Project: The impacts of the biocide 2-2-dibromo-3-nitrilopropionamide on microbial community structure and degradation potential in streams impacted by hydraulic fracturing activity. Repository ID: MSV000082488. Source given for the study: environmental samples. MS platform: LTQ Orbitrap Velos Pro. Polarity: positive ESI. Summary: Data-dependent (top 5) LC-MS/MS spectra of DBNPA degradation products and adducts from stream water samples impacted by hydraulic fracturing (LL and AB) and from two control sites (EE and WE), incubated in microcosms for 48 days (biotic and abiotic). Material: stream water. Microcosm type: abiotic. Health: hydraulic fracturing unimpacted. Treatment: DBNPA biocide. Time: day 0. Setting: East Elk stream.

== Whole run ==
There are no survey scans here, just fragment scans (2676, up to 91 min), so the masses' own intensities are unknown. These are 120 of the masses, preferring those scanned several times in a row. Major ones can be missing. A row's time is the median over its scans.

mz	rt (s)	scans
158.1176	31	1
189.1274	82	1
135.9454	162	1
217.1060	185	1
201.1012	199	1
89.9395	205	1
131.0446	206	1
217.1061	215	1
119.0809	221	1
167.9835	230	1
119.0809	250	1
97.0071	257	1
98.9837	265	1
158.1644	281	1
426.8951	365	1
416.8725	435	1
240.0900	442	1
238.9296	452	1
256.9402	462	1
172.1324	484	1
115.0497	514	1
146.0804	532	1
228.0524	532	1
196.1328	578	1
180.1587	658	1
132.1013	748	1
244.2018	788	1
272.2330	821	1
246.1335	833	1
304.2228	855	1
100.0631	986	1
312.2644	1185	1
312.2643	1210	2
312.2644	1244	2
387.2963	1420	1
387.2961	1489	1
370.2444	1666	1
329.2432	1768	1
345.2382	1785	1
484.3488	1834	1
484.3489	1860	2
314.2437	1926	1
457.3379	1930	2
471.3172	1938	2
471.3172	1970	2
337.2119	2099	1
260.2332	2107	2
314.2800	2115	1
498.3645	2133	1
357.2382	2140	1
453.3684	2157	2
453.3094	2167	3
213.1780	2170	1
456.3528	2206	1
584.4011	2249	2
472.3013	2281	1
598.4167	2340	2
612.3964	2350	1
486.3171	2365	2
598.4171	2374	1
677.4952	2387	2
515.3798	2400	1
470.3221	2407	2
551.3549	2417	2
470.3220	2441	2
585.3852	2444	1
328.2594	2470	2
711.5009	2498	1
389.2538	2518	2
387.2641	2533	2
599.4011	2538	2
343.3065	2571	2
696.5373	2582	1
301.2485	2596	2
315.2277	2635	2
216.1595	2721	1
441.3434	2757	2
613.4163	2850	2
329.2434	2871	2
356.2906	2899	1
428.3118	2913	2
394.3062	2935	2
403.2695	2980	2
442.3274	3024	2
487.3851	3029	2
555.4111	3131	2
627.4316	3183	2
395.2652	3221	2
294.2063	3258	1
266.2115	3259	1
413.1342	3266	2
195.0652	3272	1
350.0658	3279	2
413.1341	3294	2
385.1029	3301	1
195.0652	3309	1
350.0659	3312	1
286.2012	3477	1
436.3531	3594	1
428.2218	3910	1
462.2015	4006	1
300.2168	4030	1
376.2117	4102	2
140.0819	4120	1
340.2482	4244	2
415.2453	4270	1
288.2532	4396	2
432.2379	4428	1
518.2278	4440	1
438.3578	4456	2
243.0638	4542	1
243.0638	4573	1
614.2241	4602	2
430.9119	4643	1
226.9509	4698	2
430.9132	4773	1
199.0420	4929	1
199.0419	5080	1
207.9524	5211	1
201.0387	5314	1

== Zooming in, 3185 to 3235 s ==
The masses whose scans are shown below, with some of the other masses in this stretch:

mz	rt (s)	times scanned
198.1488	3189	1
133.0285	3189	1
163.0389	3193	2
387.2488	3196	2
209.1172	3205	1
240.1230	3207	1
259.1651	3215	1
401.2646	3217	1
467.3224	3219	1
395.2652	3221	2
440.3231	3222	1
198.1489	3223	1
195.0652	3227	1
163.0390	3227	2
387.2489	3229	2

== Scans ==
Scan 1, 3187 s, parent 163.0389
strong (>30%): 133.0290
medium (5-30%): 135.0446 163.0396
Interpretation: Ion C9H7O3+, likely [M+H]+ of C9H6O3; structure open. Estimated probability 0.78.
Peak assignments: 163.0396 = precursor; 135.0446 = C8H7O2+; 133.0290 = C8H5O2+
Ranked candidates: 7H-chromene-5,6-dione, O=C1CC=C2OC=CC=C2C1=O as [M+H]+ 0.22; 2-ethynyl-5-methoxycyclohexa-2,5-diene-1,4-dione, C#CC1=CC(=O)C(OC)=CC1=O as [M+H]+ 0.09; 3-hydroxy-4-methoxy-3H-2-benzofuran-1-one, COc1cccc2c1C(O)OC2=O as [M+H-H2O]+ 0.09; other 0.60

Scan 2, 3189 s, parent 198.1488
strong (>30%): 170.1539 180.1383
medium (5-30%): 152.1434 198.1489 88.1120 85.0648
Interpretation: Composition C11H20NO2+; not identified further. Estimated probability 0.99.
Peak assignments: 198.1489 = precursor; 180.1383 = C11H18NO+; 170.1539 = C10H20NO+; 152.1434 = C10H18N+; 88.1120 = C5H14N+; 85.0648 = C5H9O+

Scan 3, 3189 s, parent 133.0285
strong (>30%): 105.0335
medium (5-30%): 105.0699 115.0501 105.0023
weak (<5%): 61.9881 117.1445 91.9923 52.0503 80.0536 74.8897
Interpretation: Best ion formula, uncertain: C8H5O2+. Estimated probability 0.65.
Peak assignments: 105.0335 = C7H5O+

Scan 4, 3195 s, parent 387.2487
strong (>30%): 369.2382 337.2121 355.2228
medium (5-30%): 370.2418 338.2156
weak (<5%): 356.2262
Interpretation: Ion C19H35N2O6+, likely [M+H]+ of C19H34N2O6; structure open. Estimated probability 0.99.
Peak assignments: 369.2382 = C19H33N2O5+; 355.2228 = C18H31N2O5+; 337.2121 = C18H29N2O4+
Ranked candidates for C19H34N2O6 [M+H]+: COC(=O)CCCCC(=O)NCCCCCCNC(=O)CCCCC(=O)O (in silico) 0.14; other 0.86

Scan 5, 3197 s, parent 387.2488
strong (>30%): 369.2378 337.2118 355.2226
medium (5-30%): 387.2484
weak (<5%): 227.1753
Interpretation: Ion C19H35N2O6+, likely [M+H]+ of C19H34N2O6; structure open. Estimated probability 0.99.
Peak assignments: 387.2484 = precursor; 369.2378 = C19H33N2O5+; 355.2226 = C18H31N2O5+; 337.2118 = C18H29N2O4+; 227.1753 = C12H23N2O2+
Ranked candidates for C19H34N2O6 [M+H]+: COC(=O)CCCCC(=O)NCCCCCCNC(=O)CCCCC(=O)O (in silico) 0.14; other 0.86

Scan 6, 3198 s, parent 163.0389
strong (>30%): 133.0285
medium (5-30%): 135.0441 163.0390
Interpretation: Composition C9H7O3+; not identified further. Estimated probability 0.97.
Peak assignments: 163.0390 = precursor; 135.0441 = C8H7O2+; 133.0285 = C8H5O2+

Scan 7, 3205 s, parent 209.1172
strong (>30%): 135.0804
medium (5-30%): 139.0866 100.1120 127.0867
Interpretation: Ion C12H17O3+, likely [M+H]+ of C12H16O3; structure open. Estimated probability 0.86.
Peak assignments: 135.0804 = C9H11O+

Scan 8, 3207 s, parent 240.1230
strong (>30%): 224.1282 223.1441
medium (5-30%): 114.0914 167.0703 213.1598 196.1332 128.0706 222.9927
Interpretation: Best ion formula, uncertain: C12H18NO4+.

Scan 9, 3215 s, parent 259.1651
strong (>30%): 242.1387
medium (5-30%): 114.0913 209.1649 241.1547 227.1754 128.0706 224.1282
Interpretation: Ion C12H23N2O4+, likely [M+H]+ of C12H22N2O4; structure open. Estimated probability 0.93.
Peak assignments: 242.1387 = C12H20NO4+; 241.1547 = C12H21N2O3+; 224.1282 = C12H18NO3+; 128.0706 = C6H10NO2+; 114.0913 = C6H12NO+
Ranked candidates for C12H22N2O4 [M+H]+: NC(=O)CCCCC(=O)NCCCCCC(=O)O (in silico) 0.12; other 0.88

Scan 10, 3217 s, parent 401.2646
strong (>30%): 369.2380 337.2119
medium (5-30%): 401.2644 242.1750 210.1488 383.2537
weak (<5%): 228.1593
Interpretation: Ion C20H37N2O6+, likely [M+H]+ of C20H36N2O6; structure open. Estimated probability 0.99.
Peak assignments: 401.2644 = precursor; 383.2537 = C20H35N2O5+; 369.2380 = C19H33N2O5+; 337.2119 = C18H29N2O4+; 242.1750 = C13H24NO3+; 228.1593 = C12H22NO3+; 210.1488 = C12H20NO2+
Ranked candidates for C20H36N2O6 [M+H]+: COC(=O)CCCCC(=O)NCCCCCCNC(=O)CCCCC(=O)OC 0.44; other 0.56

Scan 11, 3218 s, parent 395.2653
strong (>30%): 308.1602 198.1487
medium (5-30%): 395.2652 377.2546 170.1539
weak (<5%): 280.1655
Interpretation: Composition C20H35N4O4+; not identified further. Estimated probability 0.92.
Peak assignments: 395.2652 = precursor; 377.2546 = C20H33N4O3+; 308.1602 = C15H22N3O4+; 280.1655 = C14H22N3O3+; 198.1487 = C11H20NO2+; 170.1539 = C10H20NO+

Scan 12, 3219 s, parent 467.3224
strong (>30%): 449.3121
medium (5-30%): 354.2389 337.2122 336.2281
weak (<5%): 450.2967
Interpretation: Composition C24H43N4O5+; not identified further. Estimated probability 0.99.
Peak assignments: 450.2967 = C24H40N3O5+; 449.3121 = C24H41N4O4+; 354.2389 = C18H32N3O4+; 337.2122 = C18H29N2O4+; 336.2281 = C18H30N3O3+

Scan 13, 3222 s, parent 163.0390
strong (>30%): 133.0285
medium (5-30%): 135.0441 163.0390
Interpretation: Composition C9H7O3+; not identified further. Estimated probability 0.97.
Peak assignments: 163.0390 = precursor; 135.0441 = C8H7O2+; 133.0285 = C8H5O2+

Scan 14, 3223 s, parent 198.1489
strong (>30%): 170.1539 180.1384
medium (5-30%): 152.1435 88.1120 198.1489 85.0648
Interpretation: Composition C11H20NO2+; not identified further. Estimated probability 0.99.
Peak assignments: 198.1489 = precursor; 180.1384 = C11H18NO+; 170.1539 = C10H20NO+; 152.1435 = C10H18N+; 88.1120 = C5H14N+; 85.0648 = C5H9O+

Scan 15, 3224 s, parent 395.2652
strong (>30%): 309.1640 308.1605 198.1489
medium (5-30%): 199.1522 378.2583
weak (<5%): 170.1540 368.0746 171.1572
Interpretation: Best ion formula, uncertain: C20H35N4O4+. This scan alone may not settle the call. Much of the strong signal is not assigned to this ion.

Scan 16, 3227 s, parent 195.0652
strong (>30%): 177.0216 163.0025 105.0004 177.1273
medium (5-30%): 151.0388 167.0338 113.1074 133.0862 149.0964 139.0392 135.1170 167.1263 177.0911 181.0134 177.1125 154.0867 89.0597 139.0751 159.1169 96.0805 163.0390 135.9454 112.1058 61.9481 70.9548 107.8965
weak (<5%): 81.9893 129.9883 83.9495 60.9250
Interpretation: Best ion formula, uncertain: C10H11O4+. Much of the strong signal is not assigned to this ion.

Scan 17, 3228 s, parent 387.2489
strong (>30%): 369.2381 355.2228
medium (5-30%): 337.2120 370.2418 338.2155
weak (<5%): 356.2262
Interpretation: Ion C19H35N2O6+, likely [M+H]+ of C19H34N2O6; structure open. Estimated probability 0.99.
Peak assignments: 369.2381 = C19H33N2O5+; 355.2228 = C18H31N2O5+; 337.2120 = C18H29N2O4+
Ranked candidates for C19H34N2O6 [M+H]+: COC(=O)CCCCC(=O)NCCCCCCNC(=O)CCCCC(=O)O (in silico) 0.14; other 0.86

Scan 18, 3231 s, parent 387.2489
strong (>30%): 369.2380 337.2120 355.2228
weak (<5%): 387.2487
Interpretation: Ion C19H35N2O6+, likely [M+H]+ of C19H34N2O6; structure open. Estimated probability 0.99.
Peak assignments: 387.2487 = precursor; 369.2380 = C19H33N2O5+; 355.2228 = C18H31N2O5+; 337.2120 = C18H29N2O4+
Ranked candidates for C19H34N2O6 [M+H]+: COC(=O)CCCCC(=O)NCCCCCCNC(=O)CCCCC(=O)O (in silico) 0.14; other 0.86

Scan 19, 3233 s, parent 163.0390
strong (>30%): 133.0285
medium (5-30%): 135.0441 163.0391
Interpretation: Composition C9H7O3+; not identified further. Estimated probability 0.97.
Peak assignments: 163.0391 = precursor; 135.0441 = C8H7O2+; 133.0285 = C8H5O2+

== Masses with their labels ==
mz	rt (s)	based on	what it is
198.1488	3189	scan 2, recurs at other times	C11H20NO2+ (perhaps background, or a peak's tail)
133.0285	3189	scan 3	tentatively C8H5O2+
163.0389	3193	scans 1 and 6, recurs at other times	probably C9H6O3 [M+H]+ (perhaps background, or a peak's tail)
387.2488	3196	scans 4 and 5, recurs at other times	probably C19H34N2O6 [M+H]+ (perhaps background, or a peak's tail)
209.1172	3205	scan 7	probably C12H16O3 [M+H]+
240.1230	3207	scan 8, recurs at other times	tentatively C12H18NO4+ (perhaps background, or a peak's tail)
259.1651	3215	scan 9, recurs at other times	probably C12H22N2O4 [M+H]+ (perhaps background, or a peak's tail)
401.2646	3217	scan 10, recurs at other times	probably C20H36N2O6 [M+H]+ (perhaps background, or a peak's tail)
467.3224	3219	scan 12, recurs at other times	C24H43N4O5+ (perhaps background, or a peak's tail)
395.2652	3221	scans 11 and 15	C20H35N4O4+
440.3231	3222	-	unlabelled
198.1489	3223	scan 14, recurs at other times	C11H20NO2+ (perhaps background, or a peak's tail)
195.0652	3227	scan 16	tentatively C10H11O4+ (the spectrum may be mixed)
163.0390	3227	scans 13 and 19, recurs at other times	C9H7O3+ (perhaps background, or a peak's tail)
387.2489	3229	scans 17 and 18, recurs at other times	probably C19H34N2O6 [M+H]+ (perhaps background, or a peak's tail)